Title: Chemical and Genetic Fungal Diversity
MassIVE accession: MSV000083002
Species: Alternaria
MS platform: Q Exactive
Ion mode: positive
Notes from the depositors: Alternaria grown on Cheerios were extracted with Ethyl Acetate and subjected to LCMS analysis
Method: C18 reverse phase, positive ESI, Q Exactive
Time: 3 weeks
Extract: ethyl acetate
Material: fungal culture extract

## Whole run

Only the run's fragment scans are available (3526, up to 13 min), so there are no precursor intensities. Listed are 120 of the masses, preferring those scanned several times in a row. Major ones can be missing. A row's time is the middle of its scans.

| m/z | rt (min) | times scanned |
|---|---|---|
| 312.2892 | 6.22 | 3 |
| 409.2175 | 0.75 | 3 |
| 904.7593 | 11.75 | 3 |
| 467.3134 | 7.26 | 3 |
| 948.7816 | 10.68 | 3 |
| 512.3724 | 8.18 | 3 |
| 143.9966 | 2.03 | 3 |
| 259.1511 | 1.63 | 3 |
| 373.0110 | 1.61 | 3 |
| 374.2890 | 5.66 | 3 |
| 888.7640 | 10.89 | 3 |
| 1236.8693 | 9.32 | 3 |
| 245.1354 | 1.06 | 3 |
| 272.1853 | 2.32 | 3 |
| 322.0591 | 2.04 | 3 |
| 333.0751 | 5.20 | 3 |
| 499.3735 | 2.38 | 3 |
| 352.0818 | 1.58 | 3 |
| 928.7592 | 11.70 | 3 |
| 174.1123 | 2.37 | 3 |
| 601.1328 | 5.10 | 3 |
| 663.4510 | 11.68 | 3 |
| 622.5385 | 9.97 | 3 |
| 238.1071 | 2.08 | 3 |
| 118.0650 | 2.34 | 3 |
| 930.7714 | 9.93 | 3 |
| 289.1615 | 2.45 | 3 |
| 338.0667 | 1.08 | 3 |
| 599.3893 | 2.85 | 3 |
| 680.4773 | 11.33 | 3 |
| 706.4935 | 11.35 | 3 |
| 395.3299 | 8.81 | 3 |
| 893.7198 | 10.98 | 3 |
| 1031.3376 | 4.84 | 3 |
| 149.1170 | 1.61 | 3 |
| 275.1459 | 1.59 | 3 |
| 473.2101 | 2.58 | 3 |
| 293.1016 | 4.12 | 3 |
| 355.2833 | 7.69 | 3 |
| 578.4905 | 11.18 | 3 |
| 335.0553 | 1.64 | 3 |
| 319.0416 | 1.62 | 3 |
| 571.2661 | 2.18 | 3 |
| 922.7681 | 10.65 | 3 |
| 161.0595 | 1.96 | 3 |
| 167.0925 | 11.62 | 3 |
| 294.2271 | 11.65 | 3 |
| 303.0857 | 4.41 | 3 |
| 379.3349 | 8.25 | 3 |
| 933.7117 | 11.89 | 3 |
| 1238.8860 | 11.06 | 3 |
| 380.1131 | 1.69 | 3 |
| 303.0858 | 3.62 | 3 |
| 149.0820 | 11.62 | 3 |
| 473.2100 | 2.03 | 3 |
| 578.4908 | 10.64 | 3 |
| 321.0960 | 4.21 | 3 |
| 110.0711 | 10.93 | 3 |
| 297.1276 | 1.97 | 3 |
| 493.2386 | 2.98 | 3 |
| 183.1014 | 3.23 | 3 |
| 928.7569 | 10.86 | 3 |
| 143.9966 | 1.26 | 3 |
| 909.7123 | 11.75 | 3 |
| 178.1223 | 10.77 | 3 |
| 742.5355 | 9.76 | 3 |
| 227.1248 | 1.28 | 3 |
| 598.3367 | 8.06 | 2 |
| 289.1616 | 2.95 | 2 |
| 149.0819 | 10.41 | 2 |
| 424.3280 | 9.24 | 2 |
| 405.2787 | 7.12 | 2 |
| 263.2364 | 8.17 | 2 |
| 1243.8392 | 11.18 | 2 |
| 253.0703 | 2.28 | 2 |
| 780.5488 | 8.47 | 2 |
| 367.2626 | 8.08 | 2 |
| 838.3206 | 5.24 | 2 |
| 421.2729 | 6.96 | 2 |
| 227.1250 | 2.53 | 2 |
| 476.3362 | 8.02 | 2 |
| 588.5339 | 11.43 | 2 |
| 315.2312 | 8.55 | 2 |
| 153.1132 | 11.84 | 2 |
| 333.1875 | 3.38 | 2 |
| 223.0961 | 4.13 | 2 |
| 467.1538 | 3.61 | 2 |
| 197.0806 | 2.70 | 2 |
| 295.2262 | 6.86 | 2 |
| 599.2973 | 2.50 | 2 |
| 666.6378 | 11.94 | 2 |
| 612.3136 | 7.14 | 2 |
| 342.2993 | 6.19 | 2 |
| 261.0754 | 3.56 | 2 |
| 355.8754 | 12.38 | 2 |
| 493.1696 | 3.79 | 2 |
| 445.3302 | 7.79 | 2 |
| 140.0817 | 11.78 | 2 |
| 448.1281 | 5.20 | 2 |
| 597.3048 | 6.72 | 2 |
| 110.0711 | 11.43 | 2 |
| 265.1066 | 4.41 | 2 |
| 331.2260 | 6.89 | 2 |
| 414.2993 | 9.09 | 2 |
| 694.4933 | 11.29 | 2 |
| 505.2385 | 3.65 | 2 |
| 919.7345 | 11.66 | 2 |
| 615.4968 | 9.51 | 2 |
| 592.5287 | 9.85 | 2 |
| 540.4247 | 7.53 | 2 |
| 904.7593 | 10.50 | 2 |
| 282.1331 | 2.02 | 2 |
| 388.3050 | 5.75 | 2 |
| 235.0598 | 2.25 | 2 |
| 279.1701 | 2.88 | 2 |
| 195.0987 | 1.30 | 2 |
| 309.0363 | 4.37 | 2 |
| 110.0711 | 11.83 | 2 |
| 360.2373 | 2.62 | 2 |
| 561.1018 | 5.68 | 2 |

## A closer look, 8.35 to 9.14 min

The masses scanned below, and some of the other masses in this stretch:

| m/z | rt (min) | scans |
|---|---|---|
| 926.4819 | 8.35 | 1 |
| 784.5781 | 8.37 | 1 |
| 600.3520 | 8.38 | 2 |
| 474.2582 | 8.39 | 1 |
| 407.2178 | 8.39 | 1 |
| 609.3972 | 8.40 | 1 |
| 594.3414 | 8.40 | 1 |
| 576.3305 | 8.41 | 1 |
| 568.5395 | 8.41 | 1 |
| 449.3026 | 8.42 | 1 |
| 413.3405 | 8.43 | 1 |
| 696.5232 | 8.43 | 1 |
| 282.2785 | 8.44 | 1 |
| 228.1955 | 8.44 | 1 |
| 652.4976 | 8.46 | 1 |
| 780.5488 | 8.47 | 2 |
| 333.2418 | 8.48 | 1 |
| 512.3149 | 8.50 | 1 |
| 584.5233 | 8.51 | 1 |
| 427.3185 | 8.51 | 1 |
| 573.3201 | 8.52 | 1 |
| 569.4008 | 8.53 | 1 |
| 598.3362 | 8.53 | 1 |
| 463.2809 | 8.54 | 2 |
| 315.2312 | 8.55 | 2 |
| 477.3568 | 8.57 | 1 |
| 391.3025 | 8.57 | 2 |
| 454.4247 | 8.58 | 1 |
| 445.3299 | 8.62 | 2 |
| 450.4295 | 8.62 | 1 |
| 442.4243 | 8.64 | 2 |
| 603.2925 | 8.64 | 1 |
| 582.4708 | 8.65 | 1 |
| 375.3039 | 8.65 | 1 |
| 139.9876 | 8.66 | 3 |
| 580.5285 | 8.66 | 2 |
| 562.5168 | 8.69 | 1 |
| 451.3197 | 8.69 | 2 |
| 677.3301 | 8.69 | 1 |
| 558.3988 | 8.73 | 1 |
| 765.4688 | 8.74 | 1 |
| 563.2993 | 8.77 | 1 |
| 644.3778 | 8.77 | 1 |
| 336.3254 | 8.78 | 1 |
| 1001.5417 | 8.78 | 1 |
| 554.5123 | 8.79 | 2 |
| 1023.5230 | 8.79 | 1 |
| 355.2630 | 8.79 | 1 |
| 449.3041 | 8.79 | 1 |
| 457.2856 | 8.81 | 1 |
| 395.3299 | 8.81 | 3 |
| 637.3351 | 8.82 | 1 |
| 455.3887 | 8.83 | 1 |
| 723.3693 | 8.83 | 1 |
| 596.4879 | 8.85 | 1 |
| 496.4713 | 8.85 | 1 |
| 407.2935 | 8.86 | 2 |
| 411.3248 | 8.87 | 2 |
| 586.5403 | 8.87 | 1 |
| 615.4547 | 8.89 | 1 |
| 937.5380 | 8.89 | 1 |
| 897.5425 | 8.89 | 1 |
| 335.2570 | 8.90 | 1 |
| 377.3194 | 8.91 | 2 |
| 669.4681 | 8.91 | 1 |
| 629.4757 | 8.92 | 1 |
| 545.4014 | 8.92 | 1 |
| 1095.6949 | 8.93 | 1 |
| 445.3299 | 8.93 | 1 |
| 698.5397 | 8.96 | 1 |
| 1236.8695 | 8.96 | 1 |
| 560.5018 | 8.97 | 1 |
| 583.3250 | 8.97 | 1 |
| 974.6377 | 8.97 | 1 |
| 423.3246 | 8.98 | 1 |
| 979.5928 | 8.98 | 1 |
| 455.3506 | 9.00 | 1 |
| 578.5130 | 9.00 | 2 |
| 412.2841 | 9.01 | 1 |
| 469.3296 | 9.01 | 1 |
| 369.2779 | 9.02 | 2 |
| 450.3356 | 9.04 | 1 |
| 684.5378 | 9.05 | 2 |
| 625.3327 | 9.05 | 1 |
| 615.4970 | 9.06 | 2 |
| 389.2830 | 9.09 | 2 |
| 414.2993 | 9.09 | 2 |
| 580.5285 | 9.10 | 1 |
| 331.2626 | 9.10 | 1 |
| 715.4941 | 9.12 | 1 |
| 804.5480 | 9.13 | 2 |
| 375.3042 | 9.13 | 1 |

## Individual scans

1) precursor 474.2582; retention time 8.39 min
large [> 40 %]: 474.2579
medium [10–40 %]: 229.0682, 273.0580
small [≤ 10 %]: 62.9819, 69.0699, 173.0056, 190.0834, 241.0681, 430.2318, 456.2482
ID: Mass differences fit H2O to 456.2482. By mass alone: 69.0699 C5H9+.

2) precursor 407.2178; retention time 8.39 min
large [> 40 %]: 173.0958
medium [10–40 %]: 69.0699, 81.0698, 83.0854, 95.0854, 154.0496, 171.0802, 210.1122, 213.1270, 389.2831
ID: Formula candidates: C21H31N2O6+, score 0.12. By mass alone: 154.0496 C7H8NO3+, 95.0854 C7H11+, 83.0854 C6H11+, 81.0698 C6H9+, 69.0699 C5H9+.

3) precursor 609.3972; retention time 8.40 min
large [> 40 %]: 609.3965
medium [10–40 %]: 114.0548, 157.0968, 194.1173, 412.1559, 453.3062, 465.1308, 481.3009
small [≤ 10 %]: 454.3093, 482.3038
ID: Ion C30H53N6O7+, likely [M+H]+ of C30H52N6O7; structure open. Confidence 0.95.
Assigned peaks: 114.0548 C5H8NO2+; 157.0968 C7H13N2O2+; 194.1173 C11H16NO2+; 453.3062 C23H41N4O5+; 481.3009 C24H41N4O6+; 609.3965 C30H53N6O7+ precursor

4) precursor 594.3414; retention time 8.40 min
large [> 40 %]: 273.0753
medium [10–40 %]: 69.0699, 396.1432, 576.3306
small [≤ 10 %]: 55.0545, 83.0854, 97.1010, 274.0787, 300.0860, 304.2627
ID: The ion is best explained as C35H48NO7+.
Assigned peaks: 55.0545 C4H7+; 69.0699 C5H9+; 83.0854 C6H11+; 97.1010 C7H13+; 273.0753 C15H13O5+; 300.0860 C16H14NO5+; 304.2627 C20H34NO+; 396.1432 C22H22NO6+; 576.3306 C35H46NO6+

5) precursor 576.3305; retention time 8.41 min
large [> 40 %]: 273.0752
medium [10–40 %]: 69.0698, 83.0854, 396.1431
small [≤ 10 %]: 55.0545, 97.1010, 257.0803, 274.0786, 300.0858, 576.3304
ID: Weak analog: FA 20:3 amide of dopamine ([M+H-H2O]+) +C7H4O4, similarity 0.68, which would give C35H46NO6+. Formula candidates: C35H46NO6+, score 0.69. Under C35H46NO6+: fragments: 396.1431 C22H22NO6+, 300.0858 C16H14NO5+, 273.0752 C15H13O5+, 257.0803 C15H13O4+, 97.1010 C7H13+, 83.0854 C6H11+, 69.0698 C5H9+, 55.0545 C4H7+.

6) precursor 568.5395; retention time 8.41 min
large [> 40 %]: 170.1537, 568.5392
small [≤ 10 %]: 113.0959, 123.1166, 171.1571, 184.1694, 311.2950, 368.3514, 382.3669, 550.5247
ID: Formula candidates: C34H70N3O3+, score 0.66. If right, neutral C34H69N3O3, [M+H]+. Under C34H70N3O3+: peaks explained: 382.3669 C24H48NO2+, 368.3514 C23H46NO2+, 184.1694 C11H22NO+, 170.1537 C10H20NO+, 123.1166 C9H15+, 113.0959 C7H13O+.

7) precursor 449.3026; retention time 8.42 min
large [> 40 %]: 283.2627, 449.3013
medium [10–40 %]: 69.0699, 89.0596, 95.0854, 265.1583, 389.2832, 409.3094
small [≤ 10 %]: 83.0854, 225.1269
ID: Best ion formula, uncertain: C28H42NaO3+. Another ion of the same compound would help confirm this. Confidence 0.67.
Assigned peaks: 69.0699 C5H9+; 83.0854 C6H11+; 95.0854 C7H11+; 225.1269 C16H17O+; 265.1583 C19H21O+; 283.2627 C18H35O2+; 389.2832 C28H37O+; 409.3094 C28H41O2+; 449.3013 C28H42NaO3+ precursor

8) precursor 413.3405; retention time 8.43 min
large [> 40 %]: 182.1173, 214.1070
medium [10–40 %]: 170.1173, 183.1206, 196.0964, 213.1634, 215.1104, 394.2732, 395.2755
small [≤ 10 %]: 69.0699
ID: Ion C28H45O2+, likely [M+H]+ of C28H44O2; structure open. Much of the strong signal is not assigned to this ion.

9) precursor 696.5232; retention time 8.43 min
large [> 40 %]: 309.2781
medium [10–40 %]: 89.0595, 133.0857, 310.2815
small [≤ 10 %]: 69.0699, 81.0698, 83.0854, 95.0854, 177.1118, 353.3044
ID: Tentatively CCCCCCCCC=CCCCCCCCC(=O)OCCOCCOCCOCCOCCOCCOCCOCCOCCO or a related isomer (C36H70O11, [M+NH4]+). Confidence 0.65. Class: Fatty Acyls.
Assigned peaks: 89.0595 C4H9O2+; 133.0857 C6H13O3+; 309.2781 C20H37O2+

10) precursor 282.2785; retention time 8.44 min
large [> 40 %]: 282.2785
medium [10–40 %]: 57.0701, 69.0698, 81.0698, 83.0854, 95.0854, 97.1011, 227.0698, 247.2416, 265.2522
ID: Ion C18H36NO+, likely [M+H]+ of C18H35NO; structure open. Confidence 0.71.
Assigned peaks: 57.0701 C4H9+; 69.0698 C5H9+; 81.0698 C6H9+; 83.0854 C6H11+; 95.0854 C7H11+; 97.1011 C7H13+; 247.2416 C18H31+; 265.2522 C18H33O+; 282.2785 C18H36NO+ precursor

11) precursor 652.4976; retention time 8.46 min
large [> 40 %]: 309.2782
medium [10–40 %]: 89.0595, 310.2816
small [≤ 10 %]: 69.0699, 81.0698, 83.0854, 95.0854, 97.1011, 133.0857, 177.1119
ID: Tentatively CCCCCCCCC=CCCCCCCCC(=O)OCCOCCOCCOCCOCCOCCOCCOCCO or a related isomer (C34H66O10, [M+NH4]+). Confidence 0.59.
Assigned peaks: 309.2782 C20H37O2+

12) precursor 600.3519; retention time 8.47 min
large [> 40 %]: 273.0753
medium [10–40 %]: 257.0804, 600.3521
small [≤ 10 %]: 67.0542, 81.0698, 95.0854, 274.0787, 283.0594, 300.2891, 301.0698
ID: The ion is C34H50NO8+. Confidence 0.95.
Assigned peaks: 67.0542 C5H7+; 81.0698 C6H9+; 95.0854 C7H11+; 257.0804 C15H13O4+; 273.0753 C15H13O5+; 283.0594 C16H11O5+; 300.2891 C18H38NO2+; 301.0698 C16H13O6+; 600.3521 C34H50NO8+ precursor

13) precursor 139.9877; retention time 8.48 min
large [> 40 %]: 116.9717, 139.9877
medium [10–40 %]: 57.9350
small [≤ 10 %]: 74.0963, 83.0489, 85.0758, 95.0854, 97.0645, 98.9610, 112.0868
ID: No confident match or formula.

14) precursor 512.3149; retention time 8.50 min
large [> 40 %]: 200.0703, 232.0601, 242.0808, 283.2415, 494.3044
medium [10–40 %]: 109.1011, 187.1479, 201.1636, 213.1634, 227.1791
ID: Best ion formula, uncertain: C34H42NO3+. Confidence 0.57.
Assigned peaks: 109.1011 C8H13+; 187.1479 C14H19+; 200.0703 C12H10NO2+; 201.1636 C15H21+; 213.1634 C16H21+; 227.1791 C17H23+; 242.0808 C14H12NO3+; 283.2415 C21H31+; 494.3044 C34H40NO2+

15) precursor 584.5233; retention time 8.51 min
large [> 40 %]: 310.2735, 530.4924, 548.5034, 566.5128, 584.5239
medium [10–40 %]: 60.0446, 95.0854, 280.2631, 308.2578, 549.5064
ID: Ion C35H70NO5+, likely [M+H]+ of C35H69NO5; structure open. Confidence 0.82.
Assigned peaks: 60.0446 C2H6NO+; 95.0854 C7H11+; 280.2631 C18H34NO+; 308.2578 C19H34NO2+; 310.2735 C19H36NO2+; 530.4924 C35H64NO2+; 548.5034 C35H66NO3+; 566.5128 C35H68NO4+; 584.5239 C35H70NO5+ precursor

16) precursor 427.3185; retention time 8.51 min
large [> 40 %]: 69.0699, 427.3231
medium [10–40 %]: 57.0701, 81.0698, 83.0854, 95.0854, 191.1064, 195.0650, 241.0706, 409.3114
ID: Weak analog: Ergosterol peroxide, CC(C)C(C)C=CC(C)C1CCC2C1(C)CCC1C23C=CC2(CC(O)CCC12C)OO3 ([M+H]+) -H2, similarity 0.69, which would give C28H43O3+. Formula candidates: C28H43O3+, score 0.86. Under C28H43O3+: assigned product ions: 191.1064 C12H15O2+, 95.0854 C7H11+, 83.0854 C6H11+, 81.0698 C6H9+, 69.0699 C5H9+, 57.0701 C4H9+.

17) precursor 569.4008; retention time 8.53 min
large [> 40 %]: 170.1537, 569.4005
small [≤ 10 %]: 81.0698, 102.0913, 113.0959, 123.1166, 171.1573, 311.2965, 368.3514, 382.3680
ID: The ion is C30H58NaO8+. Another ion of the same compound would help confirm this.

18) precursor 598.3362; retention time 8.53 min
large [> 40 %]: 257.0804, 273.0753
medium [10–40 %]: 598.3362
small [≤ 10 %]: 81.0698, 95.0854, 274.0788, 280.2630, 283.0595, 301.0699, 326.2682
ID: Best ion formula, uncertain: C34H48NO8+. Confidence 0.63.
Assigned peaks: 81.0698 C6H9+; 95.0854 C7H11+; 257.0804 C15H13O4+; 273.0753 C15H13O5+; 280.2630 C18H34NO+; 283.0595 C16H11O5+; 301.0699 C16H13O6+; 326.2682 C19H36NO3+; 598.3362 C34H48NO8+ precursor

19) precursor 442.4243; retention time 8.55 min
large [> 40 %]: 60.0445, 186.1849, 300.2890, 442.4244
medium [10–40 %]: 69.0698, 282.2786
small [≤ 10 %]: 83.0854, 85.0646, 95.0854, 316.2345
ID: Tentatively the lipid Cer 27:0;O2 (C27H55NO3, [M+H]+). Confidence 0.51.
Assigned peaks: 60.0445 C2H6NO+; 69.0698 C5H9+; 83.0854 C6H11+; 85.0646 C5H9O+; 95.0854 C7H11+; 186.1849 C11H24NO+; 282.2786 C18H36NO+; 300.2890 C18H38NO2+; 442.4244 C27H56NO3+ precursor

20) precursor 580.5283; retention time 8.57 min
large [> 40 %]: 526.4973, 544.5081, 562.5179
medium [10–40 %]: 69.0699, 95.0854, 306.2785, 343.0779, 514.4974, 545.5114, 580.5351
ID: Tentatively the lipid Cer 36:2;O3 (C36H69NO4, [M+H]+). Confidence 0.54.
Assigned peaks: 69.0699 C5H9+; 95.0854 C7H11+; 306.2785 C20H36NO+; 514.4974 C35H64NO+; 526.4973 C36H64NO+; 544.5081 C36H66NO2+; 562.5179 C36H68NO3+; 580.5351 C36H70NO4+ precursor

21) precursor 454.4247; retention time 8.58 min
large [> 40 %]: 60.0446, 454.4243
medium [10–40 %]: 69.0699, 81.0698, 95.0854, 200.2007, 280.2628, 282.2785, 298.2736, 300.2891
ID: The ion is C28H56NO3+. Confidence 0.99.
Assigned peaks: 60.0446 C2H6NO+; 69.0699 C5H9+; 81.0698 C6H9+; 95.0854 C7H11+; 200.2007 C12H26NO+; 280.2628 C18H34NO+; 282.2785 C18H36NO+; 298.2736 C18H36NO2+; 300.2891 C18H38NO2+; 454.4243 C28H56NO3+ precursor

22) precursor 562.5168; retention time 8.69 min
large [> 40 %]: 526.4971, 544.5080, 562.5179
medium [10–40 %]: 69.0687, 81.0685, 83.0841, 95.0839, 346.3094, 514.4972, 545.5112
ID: Elutes with scan 20, and the two masses fit one molecule, C36H69NO4, as [M+H]+ there and [M+H-H2O]+ here. So this ion is probably C36H68NO3+.
Assigned peaks: 346.3094 C23H40NO+; 514.4972 C35H64NO+; 526.4971 C36H64NO+; 544.5080 C36H66NO2+; 562.5179 C36H68NO3+ precursor

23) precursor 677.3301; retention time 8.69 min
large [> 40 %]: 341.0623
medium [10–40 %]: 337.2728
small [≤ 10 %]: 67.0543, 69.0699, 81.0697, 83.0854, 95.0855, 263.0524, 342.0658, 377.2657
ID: Formula candidates: C37H50NaO10+, score 0.10. By mass alone: 95.0855 C7H11+, 83.0854 C6H11+, 81.0697 C6H9+, 69.0699 C5H9+, 67.0543 C5H7+.

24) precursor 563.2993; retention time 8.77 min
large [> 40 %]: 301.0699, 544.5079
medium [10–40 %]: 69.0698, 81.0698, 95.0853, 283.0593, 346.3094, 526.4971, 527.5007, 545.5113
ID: Best ion formula, uncertain: C34H43O7+. Confidence 0.67.
Assigned peaks: 69.0698 C5H9+; 81.0698 C6H9+; 95.0853 C7H11+; 283.0593 C16H11O5+; 301.0699 C16H13O6+

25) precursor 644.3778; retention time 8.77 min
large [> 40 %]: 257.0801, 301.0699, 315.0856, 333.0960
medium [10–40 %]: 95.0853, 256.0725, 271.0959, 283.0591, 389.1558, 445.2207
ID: By mass alone: 95.0853 C7H11+.

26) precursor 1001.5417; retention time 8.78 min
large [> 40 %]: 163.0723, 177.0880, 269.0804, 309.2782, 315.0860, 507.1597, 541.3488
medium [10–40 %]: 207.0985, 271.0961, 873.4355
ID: Unknown.

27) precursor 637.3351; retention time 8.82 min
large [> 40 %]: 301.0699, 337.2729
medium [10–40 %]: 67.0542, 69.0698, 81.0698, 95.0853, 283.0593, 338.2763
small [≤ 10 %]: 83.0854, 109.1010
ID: Formula candidates: C37H49O9+, score 0.68. If right, neutral C37H48O9, [M+H]+. Under C37H49O9+: fragment formulas: 337.2729 C21H37O3+, 301.0699 C16H13O6+, 283.0593 C16H11O5+, 109.1010 C8H13+, 95.0853 C7H11+, 83.0854 C6H11+, 81.0698 C6H9+, 69.0698 C5H9+, 67.0542 C5H7+.

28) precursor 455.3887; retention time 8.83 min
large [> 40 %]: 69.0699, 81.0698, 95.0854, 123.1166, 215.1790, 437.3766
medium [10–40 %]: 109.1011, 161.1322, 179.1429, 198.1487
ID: The ion is C31H51O2+. Confidence 0.99.
Assigned peaks: 69.0699 C5H9+; 81.0698 C6H9+; 95.0854 C7H11+; 109.1011 C8H13+; 123.1166 C9H15+; 161.1322 C12H17+; 179.1429 C12H19O+; 215.1790 C16H23+; 437.3766 C31H49O+

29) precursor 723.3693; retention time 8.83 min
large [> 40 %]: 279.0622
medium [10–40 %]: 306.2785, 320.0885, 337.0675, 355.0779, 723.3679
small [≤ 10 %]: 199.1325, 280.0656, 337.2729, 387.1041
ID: Unknown.

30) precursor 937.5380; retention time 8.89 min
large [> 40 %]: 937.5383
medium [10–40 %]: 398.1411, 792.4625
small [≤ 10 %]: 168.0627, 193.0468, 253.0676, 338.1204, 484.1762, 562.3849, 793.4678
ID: Unassigned.

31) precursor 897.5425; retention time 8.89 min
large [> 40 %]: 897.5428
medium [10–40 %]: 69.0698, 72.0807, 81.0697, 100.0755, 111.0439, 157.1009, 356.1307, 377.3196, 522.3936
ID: By mass alone: 157.1009 C12H13+, 111.0439 C6H7O2+, 100.0755 C5H10NO+, 81.0697 C6H9+, 72.0807 C4H10N+, 69.0698 C5H9+.

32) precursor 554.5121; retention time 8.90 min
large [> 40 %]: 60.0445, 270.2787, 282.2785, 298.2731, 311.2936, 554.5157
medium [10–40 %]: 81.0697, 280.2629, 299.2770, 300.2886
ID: The ion is C34H68NO4+. Confidence 1.00.
Assigned peaks: 60.0445 C2H6NO+; 81.0697 C6H9+; 270.2787 C17H36NO+; 280.2629 C18H34NO+; 282.2785 C18H36NO+; 298.2731 C18H36NO2+; 300.2886 C18H38NO2+; 311.2936 C20H39O2+; 554.5157 C34H68NO4+ precursor

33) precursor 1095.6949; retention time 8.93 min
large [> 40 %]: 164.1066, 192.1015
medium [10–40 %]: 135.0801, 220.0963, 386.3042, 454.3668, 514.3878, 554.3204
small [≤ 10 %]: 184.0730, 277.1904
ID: By mass alone: 164.1066 C10H14NO+, 135.0801 C9H11O+.

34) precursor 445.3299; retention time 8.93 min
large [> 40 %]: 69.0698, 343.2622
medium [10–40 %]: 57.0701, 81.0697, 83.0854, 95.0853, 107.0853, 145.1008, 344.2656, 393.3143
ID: Ion C28H45O4+, likely [M+H]+ of C28H44O4; structure open. Confidence 0.82.
Assigned peaks: 57.0701 C4H9+; 69.0698 C5H9+; 81.0697 C6H9+; 83.0854 C6H11+; 95.0853 C7H11+; 107.0853 C8H11+; 145.1008 C11H13+; 343.2622 C23H35O2+

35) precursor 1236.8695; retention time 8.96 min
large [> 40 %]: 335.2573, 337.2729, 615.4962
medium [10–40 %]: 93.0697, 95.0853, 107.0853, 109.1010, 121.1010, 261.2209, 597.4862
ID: By mass alone: 121.1010 C9H13+, 109.1010 C8H13+, 107.0853 C8H11+, 95.0853 C7H11+, 93.0697 C7H9+.

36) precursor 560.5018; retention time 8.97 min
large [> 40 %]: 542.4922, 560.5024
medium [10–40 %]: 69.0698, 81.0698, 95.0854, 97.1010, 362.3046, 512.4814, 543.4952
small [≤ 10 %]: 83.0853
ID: Best ion formula, uncertain: C36H66NO3+. Confidence 0.83.
Assigned peaks: 69.0698 C5H9+; 81.0698 C6H9+; 83.0853 C6H11+; 95.0854 C7H11+; 97.1010 C7H13+; 362.3046 C23H40NO2+; 512.4814 C35H62NO+; 542.4922 C36H64NO2+; 560.5024 C36H66NO3+ precursor

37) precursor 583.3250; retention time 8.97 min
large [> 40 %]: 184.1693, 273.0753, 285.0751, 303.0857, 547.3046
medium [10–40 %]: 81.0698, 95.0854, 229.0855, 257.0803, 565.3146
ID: Ion C34H47O8+, likely [M+H]+ of C34H46O8; structure open. Confidence 0.93.
Structure candidates for C34H46O8 [M+H]+, most likely first: CCCCCC=CCC=CCCCCCCCC(=O)OCc1cc(OC)cc(O)c1Oc1cc(C)cc(O)c1C(=O)O (in silico), p=0.11; something else, p=0.89
Assigned peaks: 81.0698 C6H9+; 95.0854 C7H11+; 229.0855 C14H13O3+; 257.0803 C15H13O4+; 273.0753 C15H13O5+; 285.0751 C16H13O5+; 303.0857 C16H15O6+; 547.3046 C34H43O6+; 565.3146 C34H45O7+

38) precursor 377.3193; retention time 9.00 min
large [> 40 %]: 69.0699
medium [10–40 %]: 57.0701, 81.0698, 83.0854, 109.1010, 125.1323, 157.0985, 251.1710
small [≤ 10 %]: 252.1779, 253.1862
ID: Ion C28H41+, likely [M+H-2H2O]+ of C28H44O2; structure open. Confidence 0.80.
Structure candidates for C28H44O2 [M+H-2H2O]+, most likely first: 5,6-Epoxyergosterol, CC(C)C(C)C=CC(C)C1CCC2C3=CC4OC45CC(O)CCC5(C)C3CCC21C, p=0.20; CC(C)C(C)C=CC(C)C1CCC2C3=CCC4(O)CC(O)CCC4(C)C3=CCC21C (in silico), p=0.04; CC(C)C(C)C=CC(C)C1CCC2C3=CC(O)C4=CC(O)CCC4(C)C3CCC21C (in silico), p=0.04; something else, p=0.72
Assigned peaks: 57.0701 C4H9+; 69.0699 C5H9+; 81.0698 C6H9+; 83.0854 C6H11+; 109.1010 C8H13+; 125.1323 C9H17+

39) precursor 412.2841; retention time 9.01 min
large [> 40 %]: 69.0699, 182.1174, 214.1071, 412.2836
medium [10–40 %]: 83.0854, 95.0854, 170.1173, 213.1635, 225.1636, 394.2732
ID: Ion C26H38NO3+, likely [M+H]+ of C26H37NO3; structure open. Confidence 0.79.
Assigned peaks: 69.0699 C5H9+; 83.0854 C6H11+; 95.0854 C7H11+; 170.1173 C9H16NO2+; 182.1174 C10H16NO2+; 213.1635 C16H21+; 225.1636 C17H21+; 394.2732 C26H36NO2+; 412.2836 C26H38NO3+ precursor

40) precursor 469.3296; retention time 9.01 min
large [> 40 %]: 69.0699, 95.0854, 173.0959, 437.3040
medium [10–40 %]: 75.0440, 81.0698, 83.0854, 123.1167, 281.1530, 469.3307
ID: Best ion formula, uncertain: C30H45O4+. Confidence 0.67.
Assigned peaks: 69.0699 C5H9+; 75.0440 C3H7O2+; 81.0698 C6H9+; 83.0854 C6H11+; 95.0854 C7H11+; 123.1167 C9H15+; 173.0959 C12H13O+; 281.1530 C19H21O2+; 437.3040 C29H41O3+; 469.3307 C30H45O4+ precursor

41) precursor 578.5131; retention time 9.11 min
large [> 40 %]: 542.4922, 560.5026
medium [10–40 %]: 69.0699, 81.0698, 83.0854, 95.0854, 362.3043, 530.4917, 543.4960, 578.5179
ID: The ion is C34H69NNaO4+. Another ion of the same compound would help confirm this. Confidence 0.92.
Assigned peaks: 69.0699 C5H9+; 81.0698 C6H9+; 83.0854 C6H11+; 95.0854 C7H11+; 530.4917 C33H65NNaO2+; 560.5026 C34H67NNaO3+

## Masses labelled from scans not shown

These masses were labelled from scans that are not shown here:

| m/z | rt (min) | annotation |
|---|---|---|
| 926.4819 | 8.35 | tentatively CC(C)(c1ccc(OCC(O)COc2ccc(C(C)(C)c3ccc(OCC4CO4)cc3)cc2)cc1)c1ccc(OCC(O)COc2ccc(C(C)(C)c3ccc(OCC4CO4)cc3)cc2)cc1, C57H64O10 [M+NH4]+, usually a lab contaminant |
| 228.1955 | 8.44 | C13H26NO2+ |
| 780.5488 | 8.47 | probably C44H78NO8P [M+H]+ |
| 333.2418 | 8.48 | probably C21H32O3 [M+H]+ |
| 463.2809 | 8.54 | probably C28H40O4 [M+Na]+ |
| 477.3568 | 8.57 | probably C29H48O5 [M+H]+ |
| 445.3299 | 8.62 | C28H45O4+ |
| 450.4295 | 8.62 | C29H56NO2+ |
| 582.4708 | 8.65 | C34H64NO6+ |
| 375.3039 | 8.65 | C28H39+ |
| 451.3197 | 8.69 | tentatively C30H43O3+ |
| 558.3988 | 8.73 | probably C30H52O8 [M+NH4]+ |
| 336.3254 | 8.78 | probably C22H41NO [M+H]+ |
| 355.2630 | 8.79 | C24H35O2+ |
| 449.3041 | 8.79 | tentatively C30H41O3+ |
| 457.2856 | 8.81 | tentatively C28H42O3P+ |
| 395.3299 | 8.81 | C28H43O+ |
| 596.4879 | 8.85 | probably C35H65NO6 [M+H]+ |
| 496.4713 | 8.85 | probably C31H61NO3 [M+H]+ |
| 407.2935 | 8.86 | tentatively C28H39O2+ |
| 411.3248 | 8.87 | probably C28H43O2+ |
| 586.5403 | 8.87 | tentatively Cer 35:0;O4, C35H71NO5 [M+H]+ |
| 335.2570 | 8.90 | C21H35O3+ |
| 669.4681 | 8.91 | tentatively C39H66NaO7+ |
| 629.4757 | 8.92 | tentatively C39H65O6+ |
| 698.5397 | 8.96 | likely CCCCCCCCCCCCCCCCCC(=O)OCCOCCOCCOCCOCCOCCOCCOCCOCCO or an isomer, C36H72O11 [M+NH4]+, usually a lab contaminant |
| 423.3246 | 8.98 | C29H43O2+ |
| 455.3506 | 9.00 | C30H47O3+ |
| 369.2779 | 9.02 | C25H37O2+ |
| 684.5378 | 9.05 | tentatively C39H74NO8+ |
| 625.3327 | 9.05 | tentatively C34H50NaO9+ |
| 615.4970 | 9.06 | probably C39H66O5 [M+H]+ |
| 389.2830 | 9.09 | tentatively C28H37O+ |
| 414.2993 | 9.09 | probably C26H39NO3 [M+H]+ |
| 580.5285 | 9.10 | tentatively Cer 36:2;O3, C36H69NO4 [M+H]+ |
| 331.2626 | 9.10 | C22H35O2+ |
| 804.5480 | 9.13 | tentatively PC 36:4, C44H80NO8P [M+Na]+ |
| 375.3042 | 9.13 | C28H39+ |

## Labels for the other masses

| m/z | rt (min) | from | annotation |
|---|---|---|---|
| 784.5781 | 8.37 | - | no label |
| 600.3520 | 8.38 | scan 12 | C34H50NO8+ |
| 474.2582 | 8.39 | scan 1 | no label |
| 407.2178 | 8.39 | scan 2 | no label |
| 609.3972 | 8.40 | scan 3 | probably C30H52N6O7 [M+H]+ |
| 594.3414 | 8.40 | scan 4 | C35H48NO7+ |
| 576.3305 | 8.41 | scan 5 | no label |
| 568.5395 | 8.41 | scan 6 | no label |
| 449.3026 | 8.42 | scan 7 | tentatively C28H42NaO3+ |
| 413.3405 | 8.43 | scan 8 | probably C28H44O2 [M+H]+ (the spectrum may be mixed) |
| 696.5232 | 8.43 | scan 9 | tentatively CCCCCCCCC=CCCCCCCCC(=O)OCCOCCOCCOCCOCCOCCOCCOCCOCCO or an isomer, C36H70O11 [M+NH4]+, usually a lab contaminant |
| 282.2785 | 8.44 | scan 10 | probably C18H35NO [M+H]+ |
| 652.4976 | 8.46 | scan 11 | tentatively CCCCCCCCC=CCCCCCCCC(=O)OCCOCCOCCOCCOCCOCCOCCOCCO or an isomer, C34H66O10 [M+NH4]+, usually a lab contaminant |
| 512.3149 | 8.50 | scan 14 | tentatively C34H42NO3+ |
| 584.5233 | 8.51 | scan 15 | probably C35H69NO5 [M+H]+ |
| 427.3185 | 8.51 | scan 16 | no label |
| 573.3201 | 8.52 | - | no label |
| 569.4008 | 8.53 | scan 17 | probably C30H58NaO8+ |
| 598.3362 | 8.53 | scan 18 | tentatively C34H48NO8+ |
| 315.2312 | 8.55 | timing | probably [M+H-H2O]+ of the molecule that gives 333.2418 (C21H32O3) |
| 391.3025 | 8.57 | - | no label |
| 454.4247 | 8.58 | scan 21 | C28H56NO3+ |
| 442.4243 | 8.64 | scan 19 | tentatively Cer 27:0;O2, C27H55NO3 [M+H]+ |
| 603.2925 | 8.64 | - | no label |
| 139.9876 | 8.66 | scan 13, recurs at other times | no label (perhaps background, or a peak's tail) |
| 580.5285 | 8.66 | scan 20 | tentatively Cer 36:2;O3, C36H69NO4 [M+H]+ |
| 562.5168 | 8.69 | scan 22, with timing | probably [M+H-H2O]+ of the molecule that gives 580.5285 (tentatively Cer 36:2;O3) |
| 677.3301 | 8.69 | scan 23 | no label |
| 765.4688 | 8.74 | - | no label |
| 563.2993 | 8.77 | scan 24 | tentatively C34H43O7+ |
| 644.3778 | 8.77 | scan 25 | no label |
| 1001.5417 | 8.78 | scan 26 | no label |
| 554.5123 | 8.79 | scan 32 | C34H68NO4+ |
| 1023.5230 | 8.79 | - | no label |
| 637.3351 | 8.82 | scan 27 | no label |
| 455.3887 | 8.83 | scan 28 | C31H51O2+ |
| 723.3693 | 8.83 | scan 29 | no label |
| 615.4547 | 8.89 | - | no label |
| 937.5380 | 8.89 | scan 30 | no label |
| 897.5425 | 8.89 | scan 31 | no label |
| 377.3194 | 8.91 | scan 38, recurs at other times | probably C28H44O2 [M+H-2H2O]+ (perhaps background, or a peak's tail) |
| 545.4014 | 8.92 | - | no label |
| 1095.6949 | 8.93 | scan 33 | no label |
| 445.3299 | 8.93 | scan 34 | probably C28H44O4 [M+H]+ |
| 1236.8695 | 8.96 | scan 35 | no label |
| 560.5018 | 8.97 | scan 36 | tentatively C36H66NO3+ |
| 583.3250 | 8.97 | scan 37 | probably C34H46O8 [M+H]+ |
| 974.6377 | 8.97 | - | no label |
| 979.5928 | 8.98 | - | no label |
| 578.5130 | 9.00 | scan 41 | probably C34H69NNaO4+ |
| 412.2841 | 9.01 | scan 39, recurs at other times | probably C26H37NO3 [M+H]+ (perhaps background, or a peak's tail) |
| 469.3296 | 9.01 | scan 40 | tentatively C30H45O4+ |
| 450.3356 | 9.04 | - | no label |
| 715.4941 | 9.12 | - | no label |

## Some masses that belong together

- At 8.48 min, 2 masses probably come from one molecule, C21H32O3: 333.2418 [M+H]+ and 315.2312 [M+H-H2O]+.
- At 8.66 min, 2 masses probably come from one molecule, tentatively Cer 36:2;O3 (C36H69NO4): 580.5285 [M+H]+ and 562.5168 [M+H-H2O]+.